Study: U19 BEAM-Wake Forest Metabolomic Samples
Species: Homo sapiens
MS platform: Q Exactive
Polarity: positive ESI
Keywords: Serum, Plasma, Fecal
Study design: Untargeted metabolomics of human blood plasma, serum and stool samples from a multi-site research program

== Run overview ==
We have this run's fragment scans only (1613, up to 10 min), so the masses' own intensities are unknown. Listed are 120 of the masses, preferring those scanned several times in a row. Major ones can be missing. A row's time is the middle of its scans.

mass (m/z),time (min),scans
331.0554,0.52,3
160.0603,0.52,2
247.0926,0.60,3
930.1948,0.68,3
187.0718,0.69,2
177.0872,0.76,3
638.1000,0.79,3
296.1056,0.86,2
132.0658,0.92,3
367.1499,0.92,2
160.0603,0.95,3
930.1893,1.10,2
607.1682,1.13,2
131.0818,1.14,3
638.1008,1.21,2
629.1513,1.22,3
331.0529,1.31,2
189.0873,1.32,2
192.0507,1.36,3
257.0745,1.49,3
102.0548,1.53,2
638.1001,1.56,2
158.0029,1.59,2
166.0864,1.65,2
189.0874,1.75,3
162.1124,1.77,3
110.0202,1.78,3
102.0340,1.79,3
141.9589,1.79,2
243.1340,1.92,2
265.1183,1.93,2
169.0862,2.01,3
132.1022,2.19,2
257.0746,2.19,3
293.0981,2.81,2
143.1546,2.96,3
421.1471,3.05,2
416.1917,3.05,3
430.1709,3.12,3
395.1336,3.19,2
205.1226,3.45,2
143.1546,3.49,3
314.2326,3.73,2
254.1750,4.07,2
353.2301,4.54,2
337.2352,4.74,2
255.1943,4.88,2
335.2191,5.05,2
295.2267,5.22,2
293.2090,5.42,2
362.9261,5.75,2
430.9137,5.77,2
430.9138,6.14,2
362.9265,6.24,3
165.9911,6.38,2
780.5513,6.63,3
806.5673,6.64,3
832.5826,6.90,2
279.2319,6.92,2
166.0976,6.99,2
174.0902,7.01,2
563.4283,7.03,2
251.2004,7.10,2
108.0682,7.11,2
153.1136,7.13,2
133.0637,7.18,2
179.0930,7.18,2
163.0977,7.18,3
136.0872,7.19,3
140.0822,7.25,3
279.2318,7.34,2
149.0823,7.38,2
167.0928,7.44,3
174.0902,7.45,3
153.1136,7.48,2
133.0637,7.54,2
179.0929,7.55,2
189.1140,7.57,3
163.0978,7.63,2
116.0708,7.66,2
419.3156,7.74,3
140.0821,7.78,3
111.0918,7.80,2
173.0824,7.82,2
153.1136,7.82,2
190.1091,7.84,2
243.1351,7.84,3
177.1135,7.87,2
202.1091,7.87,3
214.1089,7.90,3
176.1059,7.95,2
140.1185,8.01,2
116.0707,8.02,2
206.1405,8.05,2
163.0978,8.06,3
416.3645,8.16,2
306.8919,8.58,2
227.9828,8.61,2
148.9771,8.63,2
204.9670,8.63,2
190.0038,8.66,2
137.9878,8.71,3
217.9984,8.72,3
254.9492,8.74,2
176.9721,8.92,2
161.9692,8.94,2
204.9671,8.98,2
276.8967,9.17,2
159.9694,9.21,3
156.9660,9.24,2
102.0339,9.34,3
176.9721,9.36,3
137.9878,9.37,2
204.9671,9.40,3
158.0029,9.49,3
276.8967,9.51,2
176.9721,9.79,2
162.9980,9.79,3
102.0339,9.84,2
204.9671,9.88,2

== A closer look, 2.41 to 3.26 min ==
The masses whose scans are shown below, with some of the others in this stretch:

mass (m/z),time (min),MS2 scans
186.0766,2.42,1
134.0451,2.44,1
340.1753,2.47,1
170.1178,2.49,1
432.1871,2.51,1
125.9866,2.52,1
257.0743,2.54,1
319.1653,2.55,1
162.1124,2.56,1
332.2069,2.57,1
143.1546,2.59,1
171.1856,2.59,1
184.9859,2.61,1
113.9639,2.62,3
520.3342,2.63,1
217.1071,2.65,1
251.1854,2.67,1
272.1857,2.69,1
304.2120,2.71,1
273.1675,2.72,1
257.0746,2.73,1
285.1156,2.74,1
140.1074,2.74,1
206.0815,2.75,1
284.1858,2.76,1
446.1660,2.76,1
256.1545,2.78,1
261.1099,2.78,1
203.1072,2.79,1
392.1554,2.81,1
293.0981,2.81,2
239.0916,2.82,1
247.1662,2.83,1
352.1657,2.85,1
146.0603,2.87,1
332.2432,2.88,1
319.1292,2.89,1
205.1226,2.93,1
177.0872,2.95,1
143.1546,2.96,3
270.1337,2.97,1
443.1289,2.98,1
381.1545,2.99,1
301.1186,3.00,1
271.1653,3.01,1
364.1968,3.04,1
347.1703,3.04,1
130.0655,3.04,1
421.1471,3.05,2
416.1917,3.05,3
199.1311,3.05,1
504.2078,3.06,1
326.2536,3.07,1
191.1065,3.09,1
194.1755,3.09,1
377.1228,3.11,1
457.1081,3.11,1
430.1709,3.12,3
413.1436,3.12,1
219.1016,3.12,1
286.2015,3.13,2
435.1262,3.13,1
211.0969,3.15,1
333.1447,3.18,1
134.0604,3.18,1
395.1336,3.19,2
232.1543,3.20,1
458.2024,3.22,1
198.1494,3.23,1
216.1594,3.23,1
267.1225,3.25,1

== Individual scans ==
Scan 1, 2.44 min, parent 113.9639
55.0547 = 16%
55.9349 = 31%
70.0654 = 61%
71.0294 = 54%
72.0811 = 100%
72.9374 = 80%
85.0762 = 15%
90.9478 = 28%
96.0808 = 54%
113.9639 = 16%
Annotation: Probably not a sample metabolite as such: iron adduct ion, FeC2H4NO+. A better scan would help confirm this.

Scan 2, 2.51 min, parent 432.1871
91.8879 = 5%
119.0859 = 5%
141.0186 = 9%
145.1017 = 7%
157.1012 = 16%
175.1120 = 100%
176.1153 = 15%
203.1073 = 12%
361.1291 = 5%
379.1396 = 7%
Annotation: C19H30NO10+; most likely C19H26O10 as [M+NH4]+. No structure assigned.
Peak assignments:
119.0859 C9H11+
141.0186 C6H5O4+
145.1017 C11H13+
157.1012 C12H13+
175.1120 C12H15O+
203.1073 C13H15O2+
361.1291 C19H21O7+
379.1396 C19H23O8+

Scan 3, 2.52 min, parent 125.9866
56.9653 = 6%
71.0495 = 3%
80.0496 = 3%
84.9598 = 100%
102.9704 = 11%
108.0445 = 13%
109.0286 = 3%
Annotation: Probably not a sample metabolite as such: calcium adduct ion, CaC3H4NO2+.

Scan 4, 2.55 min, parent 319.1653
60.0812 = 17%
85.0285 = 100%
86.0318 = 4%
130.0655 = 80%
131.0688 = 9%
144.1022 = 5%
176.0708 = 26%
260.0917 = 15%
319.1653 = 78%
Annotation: Tentatively C[N+](C)(C)CC(CC(=O)[O-])OC(=O)Cc1c[nH]c2ccccc12 (C17H22N2O4, [M+H]+). Class: Indoles and derivatives.
Peak assignments:
60.0812 C3H10N+
85.0285 C4H5O2+
130.0655 C9H8N+
144.1022 C7H14NO2+
176.0708 C10H10NO2+
260.0917 C14H14NO4+
319.1653 C17H23N2O4+ precursor
Ranked candidates for C17H22N2O4 [M+H]+:
0.62 C[N+](C)(C)CC(CC(=O)[O-])OC(=O)Cc1c[nH]c2ccccc12
0.38 none of these

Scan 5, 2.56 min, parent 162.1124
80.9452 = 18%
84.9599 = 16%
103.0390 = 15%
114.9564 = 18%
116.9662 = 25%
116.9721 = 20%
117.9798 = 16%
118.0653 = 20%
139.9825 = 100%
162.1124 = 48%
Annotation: Composition C7H16NO3+; not identified further. Much of the strong signal is not assigned to this ion.

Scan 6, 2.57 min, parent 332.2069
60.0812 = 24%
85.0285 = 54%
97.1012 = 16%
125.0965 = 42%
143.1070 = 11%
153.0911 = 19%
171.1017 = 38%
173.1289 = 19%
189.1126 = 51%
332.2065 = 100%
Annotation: Lipid: CAR 9:1;O2 (C16H29NO6, [M+H]+).
Peak assignments:
60.0812 C3H10N+
85.0285 C4H5O2+
97.1012 C7H13+
125.0965 C8H13O+
143.1070 C8H15O2+
153.0911 C9H13O2+
171.1017 C9H15O3+
189.1126 C9H17O4+
332.2065 C16H30NO6+ precursor

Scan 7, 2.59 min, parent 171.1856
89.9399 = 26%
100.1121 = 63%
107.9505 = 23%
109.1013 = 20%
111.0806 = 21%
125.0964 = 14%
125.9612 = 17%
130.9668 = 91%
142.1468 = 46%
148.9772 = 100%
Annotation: Composition C10H23N2+; not identified further. A better scan would help confirm this. Much of the strong signal is not assigned to this ion.

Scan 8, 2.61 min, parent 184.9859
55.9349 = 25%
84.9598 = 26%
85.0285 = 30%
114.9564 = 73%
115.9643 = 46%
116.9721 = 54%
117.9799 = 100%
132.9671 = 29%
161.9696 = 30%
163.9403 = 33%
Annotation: Reads as inorganic or metal-containing ion.

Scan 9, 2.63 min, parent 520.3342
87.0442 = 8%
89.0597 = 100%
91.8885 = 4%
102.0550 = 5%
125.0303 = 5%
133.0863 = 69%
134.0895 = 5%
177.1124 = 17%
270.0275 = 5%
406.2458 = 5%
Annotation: Best structure, with high confidence: undecaethylene glycol, OCCOCCOCCOCCOCCOCCOCCOCCOCCOCCOCCO (C22H46O12, [M+NH4]+).
Peak assignments:
87.0442 C4H7O2+
89.0597 C4H9O2+ from *CCOCCO
133.0863 C6H13O3+ from *CCOCCOCCO
177.1124 C8H17O4+ from *CCOCCOCCOCCO
Ranked candidates for C22H46O12 [M+NH4]+:
0.93 undecaethylene glycol, OCCOCCOCCOCCOCCOCCOCCOCCOCCOCCOCCO
0.07 none of these

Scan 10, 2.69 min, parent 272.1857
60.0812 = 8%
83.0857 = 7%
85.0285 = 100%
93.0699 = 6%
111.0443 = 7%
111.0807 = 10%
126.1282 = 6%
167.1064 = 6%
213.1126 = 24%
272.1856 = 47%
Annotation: Fragments are those of a acylcarnitine. Mass fits CAR 7:1, C14H25NO4, as [M+H]+.
Peak assignments:
60.0812 C3H10N+
83.0857 C6H11+
85.0285 C4H5O2+
93.0699 C7H9+
111.0443 C6H7O2+
111.0807 C7H11O+
126.1282 C8H16N+
167.1064 C10H15O2+
213.1126 C11H17O4+
272.1856 C14H26NO4+ precursor

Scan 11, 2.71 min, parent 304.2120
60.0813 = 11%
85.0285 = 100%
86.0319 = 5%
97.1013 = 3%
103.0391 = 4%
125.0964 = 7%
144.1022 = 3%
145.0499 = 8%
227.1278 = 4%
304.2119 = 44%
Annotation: Fragments are those of a acylcarnitine. Mass fits CAR 8:0;O, C15H29NO5, as [M+H]+. Only the carbons, unsaturation and extra oxygens of the chain are known.
Peak assignments:
60.0813 C3H10N+
85.0285 C4H5O2+
103.0391 C4H7O3+
125.0964 C8H13O+
145.0499 C6H9O4+
304.2119 C15H30NO5+ precursor

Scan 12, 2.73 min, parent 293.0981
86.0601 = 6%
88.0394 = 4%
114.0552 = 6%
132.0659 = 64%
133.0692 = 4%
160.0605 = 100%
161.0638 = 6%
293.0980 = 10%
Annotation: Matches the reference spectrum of EDTA. Formula C10H16N2O8, ion [M+H]+, structure OC(=O)CN(CCN(CC(=O)O)CC(=O)O)CC(=O)O. A positional isomer or stereoisomer could give the same spectrum.
Peak assignments:
86.0601 C4H8NO+
88.0394 C3H6NO2+
114.0552 C5H8NO2+
132.0659 C5H10NO3+
160.0605 C6H10NO4+ from *CCN(CC(=O)O)CC(=O)O
293.0980 C10H17N2O8+ precursor

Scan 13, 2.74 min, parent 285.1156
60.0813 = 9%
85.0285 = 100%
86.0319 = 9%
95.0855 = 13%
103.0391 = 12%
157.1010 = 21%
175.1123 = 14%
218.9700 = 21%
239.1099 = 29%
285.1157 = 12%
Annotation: C14H21O4S+; most likely C14H20O4S as [M+H]+. No structure assigned. A better scan would help confirm this.
Peak assignments:
85.0285 C4H5O2+
95.0855 C7H11+
103.0391 C4H7O3+
157.1010 C12H13+
175.1123 C12H15O+
239.1099 C13H19O2S+
285.1157 C14H21O4S+ precursor

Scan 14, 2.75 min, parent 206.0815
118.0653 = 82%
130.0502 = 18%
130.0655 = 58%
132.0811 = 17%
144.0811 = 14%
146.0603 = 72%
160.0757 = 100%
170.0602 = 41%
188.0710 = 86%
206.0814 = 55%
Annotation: Level 2: Indolelactic acid | C11H11NO3 | [M+H]+ | O=C(O)C(O)Cc1c[nH]c2ccccc12 Stereochemistry is not determined.
Peak assignments:
118.0653 C8H8N+ from *c1c[nH]c2ccccc12
130.0655 C9H8N+ indolylmethyl (quinolinium)
132.0811 C9H10N+ from *Cc1c[nH]c2ccccc12
144.0811 C10H10N+
146.0603 C9H8NO+
160.0757 C10H10NO+
170.0602 C11H8NO+
188.0710 C11H10NO2+
206.0814 C11H12NO3+ precursor

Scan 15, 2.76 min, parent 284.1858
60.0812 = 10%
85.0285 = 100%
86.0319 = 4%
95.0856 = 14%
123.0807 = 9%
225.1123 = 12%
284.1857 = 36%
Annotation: acylcarnitine; CAR 8:2; C15H25NO4; [M+H]+.
Peak assignments:
60.0812 C3H10N+
85.0285 C4H5O2+
95.0856 C7H11+
123.0807 C8H11O+
225.1123 C12H17O4+
284.1857 C15H26NO4+ precursor

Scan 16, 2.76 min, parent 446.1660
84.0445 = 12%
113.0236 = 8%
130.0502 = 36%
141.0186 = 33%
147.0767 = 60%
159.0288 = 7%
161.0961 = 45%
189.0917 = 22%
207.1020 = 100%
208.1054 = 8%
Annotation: Best ion formula, uncertain: C19H28NO11+.
Peak assignments:
113.0236 C5H5O3+
141.0186 C6H5O4+
159.0288 C6H7O5+
161.0961 C11H13O+
189.0917 C12H13O2+
207.1020 C12H15O3+

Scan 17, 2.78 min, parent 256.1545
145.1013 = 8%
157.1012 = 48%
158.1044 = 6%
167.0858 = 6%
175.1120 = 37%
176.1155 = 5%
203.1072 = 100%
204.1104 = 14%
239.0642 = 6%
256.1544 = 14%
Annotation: C13H22NO4+; most likely C13H18O4 as [M+NH4]+. No structure assigned.
Peak assignments:
145.1013 C11H13+
157.1012 C12H13+
167.0858 C13H11+
175.1120 C12H15O+
203.1072 C13H15O2+
256.1544 C13H22NO4+ precursor

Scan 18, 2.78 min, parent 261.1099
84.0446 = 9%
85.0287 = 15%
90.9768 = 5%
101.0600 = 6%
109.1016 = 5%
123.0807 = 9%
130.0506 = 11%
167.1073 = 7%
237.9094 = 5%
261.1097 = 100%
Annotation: Appears at about the same time as scan 17, and the two masses fit one molecule, C13H18O4, as [M+NH4]+ there and [M+Na]+ here. The ion is then C13H18NaO4+.
Peak assignments:
85.0287 C4H5O2+
101.0600 C5H9O2+
109.1016 C8H13+
123.0807 C8H11O+
167.1073 C10H15O2+
261.1097 C13H18NaO4+ precursor

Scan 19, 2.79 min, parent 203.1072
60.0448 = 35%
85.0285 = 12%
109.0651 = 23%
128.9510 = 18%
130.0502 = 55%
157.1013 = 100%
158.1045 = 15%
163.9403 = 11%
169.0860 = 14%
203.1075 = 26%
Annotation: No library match. No formula scored well. Precursor loses CH2O2 to 157.1013. By mass alone: 157.1013 C12H13+, 109.0651 C7H9O+, 85.0285 C4H5O2+.

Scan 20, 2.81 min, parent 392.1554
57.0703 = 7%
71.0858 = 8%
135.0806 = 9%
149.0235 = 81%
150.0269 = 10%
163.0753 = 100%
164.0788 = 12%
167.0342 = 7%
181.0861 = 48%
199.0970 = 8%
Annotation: C16H26NO10+; most likely C16H22O10 as [M+NH4]+. No structure assigned.
Peak assignments:
57.0703 C4H9+
71.0858 C5H11+
135.0806 C9H11O+
149.0235 C8H5O3+
163.0753 C10H11O2+
167.0342 C8H7O4+
181.0861 C10H13O3+
199.0970 C10H15O4+
Ranked candidates for C16H22O10 [M+NH4]+:
0.13 CC(=CC1C(C(=O)OC2OC(C(=O)O)C(O)C(O)C2O)C1(C)C)C(=O)O
0.87 none of these

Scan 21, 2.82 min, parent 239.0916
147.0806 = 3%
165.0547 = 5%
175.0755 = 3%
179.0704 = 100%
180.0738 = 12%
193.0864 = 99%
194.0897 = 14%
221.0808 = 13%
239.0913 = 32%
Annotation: C12H15O5+; most likely C12H14O5 as [M+H]+. No structure assigned.
Peak assignments:
165.0547 C9H9O3+
179.0704 C10H11O3+
193.0864 C11H13O3+
221.0808 C12H13O4+
239.0913 C12H15O5+ precursor
Ranked candidates for C12H14O5 [M+H]+:
0.40 3-carboxy-4-methyl-5-propylene-2-furanpropanoic acid, CC=Cc1oc(CCC(=O)O)c(C(=O)O)c1C
0.05 3,4-dimethyl-5-carboxyethyl-2-furanacrylic acid, Cc1c(C=CC(=O)O)oc(CCC(=O)O)c1C
0.55 none of these

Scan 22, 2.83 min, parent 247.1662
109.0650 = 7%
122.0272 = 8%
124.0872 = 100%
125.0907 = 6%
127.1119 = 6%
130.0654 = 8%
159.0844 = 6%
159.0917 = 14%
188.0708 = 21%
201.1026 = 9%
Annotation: Best ion formula, uncertain: C12H19N6+. A better scan would help confirm this.
Peak assignments:
124.0872 C6H10N3+
130.0654 C9H8N+
159.0917 C10H11N2+

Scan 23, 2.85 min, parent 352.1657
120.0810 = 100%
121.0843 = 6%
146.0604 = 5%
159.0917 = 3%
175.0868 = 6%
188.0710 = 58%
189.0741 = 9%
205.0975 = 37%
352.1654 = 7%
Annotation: [M+H]+ of H-phe-trp-oh (C20H21N3O3); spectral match. NC(Cc1ccccc1)C(=O)NC(Cc1c[nH]c2ccccc12)C(=O)O.
Peak assignments:
120.0810 C8H10N+ phenylalanine immonium
146.0604 C9H8NO+
159.0917 C10H11N2+ tryptophan immonium
175.0868 C10H11N2O+
188.0710 C11H10NO2+ from *C(Cc1c[nH]c2ccccc12)C(=O)O
205.0975 C11H13N2O2+ from *NC(Cc1c[nH]c2ccccc12)C(=O)O
352.1654 C20H22N3O3+ precursor

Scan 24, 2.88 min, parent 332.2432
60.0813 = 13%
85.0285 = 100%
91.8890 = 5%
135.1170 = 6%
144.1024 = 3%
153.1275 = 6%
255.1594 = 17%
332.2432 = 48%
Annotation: CAR 10:0;O, C17H33NO5, [M+H]+; acylcarnitine by its class-specific fragments.
Peak assignments:
60.0813 C3H10N+
85.0285 C4H5O2+
135.1170 C10H15+
153.1275 C10H17O+
255.1594 C14H23O4+
332.2432 C17H34NO5+ precursor

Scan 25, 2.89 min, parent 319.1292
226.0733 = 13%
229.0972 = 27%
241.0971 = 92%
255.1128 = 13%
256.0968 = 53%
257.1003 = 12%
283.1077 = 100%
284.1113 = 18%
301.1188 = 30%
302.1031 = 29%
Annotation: C16H19N2O5+; most likely C16H18N2O5 as [M+H]+. No structure assigned.
Peak assignments:
226.0733 C13H10N2O2+•
229.0972 C13H13N2O2+
241.0971 C14H13N2O2+
255.1128 C15H15N2O2+
256.0968 C15H14NO3+
283.1077 C16H15N2O3+
301.1188 C16H17N2O4+
302.1031 C16H16NO5+
Ranked candidates for C16H18N2O5 [M+H]+:
0.19 C=CC1=C(C)C(=O)NC1(O)C=C1NC(=O)C(CCC(=O)O)=C1C
0.08 C=CC1=C(C)C(=O)NC1=CC1(O)NC(=O)C(CCC(=O)O)=C1C
0.06 C=CC1=C(C)C(O)(C=C2NC(=O)C(CCC(=O)O)=C2C)NC1=O
0.67 none of these

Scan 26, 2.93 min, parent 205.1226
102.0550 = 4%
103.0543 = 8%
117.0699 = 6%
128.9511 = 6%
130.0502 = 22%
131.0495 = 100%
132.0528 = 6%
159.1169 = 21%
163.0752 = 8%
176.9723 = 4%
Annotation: C13H17O2+; most likely C13H16O2 as [M+H]+. No structure assigned.
Peak assignments:
103.0543 C8H7+
117.0699 C9H9+
131.0495 C9H7O+
159.1169 C12H15+
163.0752 C10H11O2+
Ranked candidates for C13H16O2 [M+H]+:
0.11 Butyl cinnamate, CCCCOC(=O)C=Cc1ccccc1
0.09 Isobutyl cinnamate, CC(C)COC(=O)C=Cc1ccccc1
0.80 none of these

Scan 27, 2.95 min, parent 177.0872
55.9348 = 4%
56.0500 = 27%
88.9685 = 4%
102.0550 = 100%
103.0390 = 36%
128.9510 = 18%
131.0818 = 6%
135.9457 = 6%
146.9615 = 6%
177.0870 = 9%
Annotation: C6H13N2O4+; most likely C6H12N2O4 as [M+H]+. No structure assigned.
Peak assignments:
56.0500 C3H6N+
102.0550 C4H8NO2+
103.0390 C4H7O3+
131.0818 C5H11N2O2+
177.0870 C6H13N2O4+ precursor
Ranked candidates for C6H12N2O4 [M+H]+:
0.50 Ethylenediaminediacetic acid, O=C(O)CNCCNCC(=O)O
0.06 2-amino-4-(2-aminoacetyl)oxybutanoic acid, NCC(=O)OCCC(N)C(=O)O
0.44 none of these

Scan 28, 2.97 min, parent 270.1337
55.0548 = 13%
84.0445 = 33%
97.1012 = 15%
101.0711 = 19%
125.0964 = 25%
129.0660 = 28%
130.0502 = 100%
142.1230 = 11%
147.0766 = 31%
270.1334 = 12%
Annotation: Best ion formula, uncertain: C13H20NO5+. A better scan would help confirm this.
Peak assignments:
55.0548 C4H7+
97.1012 C7H13+
125.0964 C8H13O+
270.1334 C13H20NO5+ precursor

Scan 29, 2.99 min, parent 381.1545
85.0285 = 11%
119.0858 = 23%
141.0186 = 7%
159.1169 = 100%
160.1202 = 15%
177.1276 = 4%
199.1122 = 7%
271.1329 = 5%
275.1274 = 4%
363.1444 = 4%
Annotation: Composition C19H25O8+; not identified further.
Peak assignments:
85.0285 C4H5O2+
119.0858 C9H11+
141.0186 C6H5O4+
159.1169 C12H15+
199.1122 C14H15O+
271.1329 C17H19O3+
275.1274 C16H19O4+
363.1444 C19H23O7+

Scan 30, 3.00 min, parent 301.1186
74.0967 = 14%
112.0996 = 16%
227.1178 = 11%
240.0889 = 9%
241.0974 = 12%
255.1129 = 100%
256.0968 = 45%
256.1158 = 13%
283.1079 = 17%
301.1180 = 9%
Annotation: C16H17N2O4+; most likely C16H16N2O4 as [M+H]+. No structure assigned.
Peak assignments:
227.1178 C14H15N2O+
241.0974 C14H13N2O2+
255.1129 C15H15N2O2+
256.0968 C15H14NO3+
283.1079 C16H15N2O3+
301.1180 C16H17N2O4+ precursor
Ranked candidates for C16H16N2O4 [M+H]+:
0.07 CCc1cc(=O)n(C)c2c1C(=O)C1=C(NC(O)C=C1C)C2=O
0.04 CCN1C2=C(C(=O)c3c(C)cc(=O)[nH]c3C2=O)C(C)=CC1O
0.89 none of these

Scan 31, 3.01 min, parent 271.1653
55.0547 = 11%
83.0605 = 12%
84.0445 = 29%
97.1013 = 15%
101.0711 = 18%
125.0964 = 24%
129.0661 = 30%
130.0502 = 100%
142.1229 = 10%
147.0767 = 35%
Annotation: C13H23N2O4+; most likely C13H22N2O4 as [M+H]+. No structure assigned.
Peak assignments:
55.0547 C4H7+
83.0605 C4H7N2+
84.0445 C4H6NO+
97.1013 C7H13+
101.0711 C4H9N2O+
125.0964 C8H13O+
129.0661 C5H9N2O2+
130.0502 C5H8NO3+
142.1229 C8H16NO+
147.0767 C5H11N2O3+

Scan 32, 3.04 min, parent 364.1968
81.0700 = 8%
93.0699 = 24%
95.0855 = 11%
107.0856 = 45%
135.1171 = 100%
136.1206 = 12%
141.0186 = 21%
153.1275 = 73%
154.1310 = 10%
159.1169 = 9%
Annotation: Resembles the [M+NH4]+ spectrum of 2-(hydroxymethyl)-6-(6-hydroxy-6-methyl-3-propan-2-ylcyclohex-3-en-1-yl)oxyoxane-3,4,5-triol (CC(C)C1=CCC(C)(O)C(OC2OC(CO)C(O)C(O)C2O)C1, m/z 350.2173); the precursor differs by +O -H2. Formula C16H26O8, [M+NH4]+. The scaffold is a hypothesis.
Peak assignments:
81.0700 C6H9+
93.0699 C7H9+
95.0855 C7H11+
107.0856 C8H11+
135.1171 C10H15+
141.0186 C6H5O4+
153.1275 C10H17O+

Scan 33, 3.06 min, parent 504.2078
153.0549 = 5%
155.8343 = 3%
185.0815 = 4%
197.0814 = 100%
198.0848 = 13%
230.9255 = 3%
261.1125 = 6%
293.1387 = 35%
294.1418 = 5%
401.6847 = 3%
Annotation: C22H34NO12+; most likely C22H30O12 as [M+NH4]+. No structure assigned.
Peak assignments:
153.0549 C8H9O3+
197.0814 C10H13O4+
261.1125 C15H17O4+
293.1387 C16H21O5+

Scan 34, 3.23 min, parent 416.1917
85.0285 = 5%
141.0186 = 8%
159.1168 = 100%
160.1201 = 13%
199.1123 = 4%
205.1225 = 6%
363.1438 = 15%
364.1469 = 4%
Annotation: C19H30NO9+; most likely C19H26O9 as [M+NH4]+. No structure assigned.
Peak assignments:
85.0285 C4H5O2+
141.0186 C6H5O4+
159.1168 C12H15+
205.1225 C13H17O2+
363.1438 C19H23O7+

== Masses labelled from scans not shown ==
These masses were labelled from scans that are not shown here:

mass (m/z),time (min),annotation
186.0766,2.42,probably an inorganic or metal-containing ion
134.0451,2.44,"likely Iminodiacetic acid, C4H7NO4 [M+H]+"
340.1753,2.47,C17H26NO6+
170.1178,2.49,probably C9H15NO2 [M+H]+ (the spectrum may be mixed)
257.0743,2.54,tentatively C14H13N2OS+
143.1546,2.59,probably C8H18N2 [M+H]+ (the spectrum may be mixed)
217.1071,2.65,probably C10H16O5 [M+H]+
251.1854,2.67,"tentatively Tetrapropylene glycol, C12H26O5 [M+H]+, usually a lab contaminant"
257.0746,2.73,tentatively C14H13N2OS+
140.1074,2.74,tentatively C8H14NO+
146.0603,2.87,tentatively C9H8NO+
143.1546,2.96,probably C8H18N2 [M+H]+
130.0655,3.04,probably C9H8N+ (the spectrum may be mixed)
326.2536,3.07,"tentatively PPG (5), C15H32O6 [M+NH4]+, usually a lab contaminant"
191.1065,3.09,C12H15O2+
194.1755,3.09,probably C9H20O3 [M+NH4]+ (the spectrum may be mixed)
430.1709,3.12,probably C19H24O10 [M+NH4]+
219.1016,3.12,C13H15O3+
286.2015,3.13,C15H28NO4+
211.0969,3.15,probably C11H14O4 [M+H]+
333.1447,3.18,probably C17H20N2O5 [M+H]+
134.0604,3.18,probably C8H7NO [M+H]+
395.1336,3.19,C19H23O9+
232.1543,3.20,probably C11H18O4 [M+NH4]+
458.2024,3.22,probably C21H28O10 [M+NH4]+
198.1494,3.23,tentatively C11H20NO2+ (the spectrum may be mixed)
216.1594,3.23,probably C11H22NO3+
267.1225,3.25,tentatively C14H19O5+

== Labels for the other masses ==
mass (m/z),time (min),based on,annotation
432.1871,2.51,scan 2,probably C19H26O10 [M+NH4]+
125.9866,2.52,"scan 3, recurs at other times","probably a calcium adduct ion (perhaps background, or a peak's tail)"
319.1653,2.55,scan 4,"tentatively C[N+](C)(C)CC(CC(=O)[O-])OC(=O)Cc1c[nH]c2ccccc12, C17H22N2O4 [M+H]+"
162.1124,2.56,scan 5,probably C7H16NO3+ (the spectrum may be mixed)
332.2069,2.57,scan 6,"CAR 9:1;O2, C16H29NO6 [M+H]+"
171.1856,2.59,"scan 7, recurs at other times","probably C10H23N2+ (the spectrum may be mixed) (perhaps background, or a peak's tail)"
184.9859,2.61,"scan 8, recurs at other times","probably an inorganic or metal-containing ion (perhaps background, or a peak's tail)"
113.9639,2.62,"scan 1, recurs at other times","probably an iron adduct ion (perhaps background, or a peak's tail)"
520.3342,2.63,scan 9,"undecaethylene glycol, C22H46O12 [M+NH4]+, usually a lab contaminant"
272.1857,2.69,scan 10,"CAR 7:1, C14H25NO4 [M+H]+"
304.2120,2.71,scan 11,"CAR 8:0;O, C15H29NO5 [M+H]+"
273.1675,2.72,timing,"probably [M+Na]+ of the molecule that gives 251.1854 (tentatively Tetrapropylene glycol), usually a lab contaminant"
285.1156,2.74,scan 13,probably C14H20O4S [M+H]+
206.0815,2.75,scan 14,"putatively Indolelactic acid, C11H11NO3 [M+H]+"
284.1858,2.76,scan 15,"CAR 8:2, C15H25NO4 [M+H]+"
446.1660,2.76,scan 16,tentatively C19H28NO11+
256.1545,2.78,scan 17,probably C13H18O4 [M+NH4]+
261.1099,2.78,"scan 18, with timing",probably [M+Na]+ of the molecule that gives 256.1545 (C13H18O4)
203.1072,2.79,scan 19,unlabelled
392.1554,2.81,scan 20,probably C16H22O10 [M+NH4]+
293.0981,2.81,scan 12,"putatively EDTA, C10H16N2O8 [M+H]+, usually a lab contaminant"
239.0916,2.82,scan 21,probably C12H14O5 [M+H]+
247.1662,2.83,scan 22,tentatively C12H19N6+
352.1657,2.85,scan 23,"putatively H-phe-trp-oh, C20H21N3O3 [M+H]+"
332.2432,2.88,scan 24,"CAR 10:0;O, C17H33NO5 [M+H]+"
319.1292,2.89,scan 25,probably C16H18N2O5 [M+H]+
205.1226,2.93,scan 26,probably C13H16O2 [M+H]+
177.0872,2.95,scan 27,probably C6H12N2O4 [M+H]+
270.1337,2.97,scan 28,tentatively C13H20NO5+
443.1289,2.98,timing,probably [M+2Na-H]+ of the molecule that gives 416.1917 (C19H26O9)
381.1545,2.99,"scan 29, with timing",probably [M+H-H2O]+ of the molecule that gives 416.1917 (C19H26O9)
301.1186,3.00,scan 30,probably C16H16N2O4 [M+H]+
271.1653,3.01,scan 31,probably C13H22N2O4 [M+H]+
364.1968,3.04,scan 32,probably C16H26O8 [M+NH4]+
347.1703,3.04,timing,probably [M+H]+ of the molecule that gives 364.1968 (C16H26O8)
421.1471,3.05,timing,probably [M+Na]+ of the molecule that gives 416.1917 (C19H26O9)
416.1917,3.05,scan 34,probably C19H26O9 [M+NH4]+
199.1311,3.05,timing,probably [M+Na]+ of the molecule that gives 194.1755 (C9H20O3)
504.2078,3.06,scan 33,probably C22H30O12 [M+NH4]+
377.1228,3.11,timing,probably [M+H-2H2O]+ of the molecule that gives 430.1709 (C19H24O10)
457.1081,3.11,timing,probably [M+2Na-H]+ of the molecule that gives 430.1709 (C19H24O10)
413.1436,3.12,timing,probably [M+H]+ of the molecule that gives 430.1709 (C19H24O10)
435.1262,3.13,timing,probably [M+Na]+ of the molecule that gives 430.1709 (C19H24O10)

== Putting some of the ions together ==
- At 2.67 min, 2 masses probably come from one molecule, tentatively Tetrapropylene glycol (C12H26O5), usually a lab contaminant: 251.1854 [M+H]+ and 273.1675 [M+Na]+.
- At 2.78 min, 2 masses probably come from one molecule, C13H18O4: 256.1545 [M+NH4]+ and 261.1099 [M+Na]+.
- At 3.04 min, 2 masses probably come from one molecule, C16H26O8: 364.1968 [M+NH4]+ and 347.1703 [M+H]+.
- At 3.05 min, 4 masses probably come from one molecule, C19H26O9: 416.1917 [M+NH4]+, 421.1471 [M+Na]+, 381.1545 [M+H-H2O]+ and 443.1289 [M+2Na-H]+.
- At 3.09 min, 2 masses probably come from one molecule, C9H20O3: 194.1755 [M+NH4]+ and 199.1311 [M+Na]+.
- At 3.12 min, 5 masses probably come from one molecule, C19H24O10: 430.1709 [M+NH4]+, 413.1436 [M+H]+, 435.1262 [M+Na]+, 377.1228 [M+H-2H2O]+ and 457.1081 [M+2Na-H]+.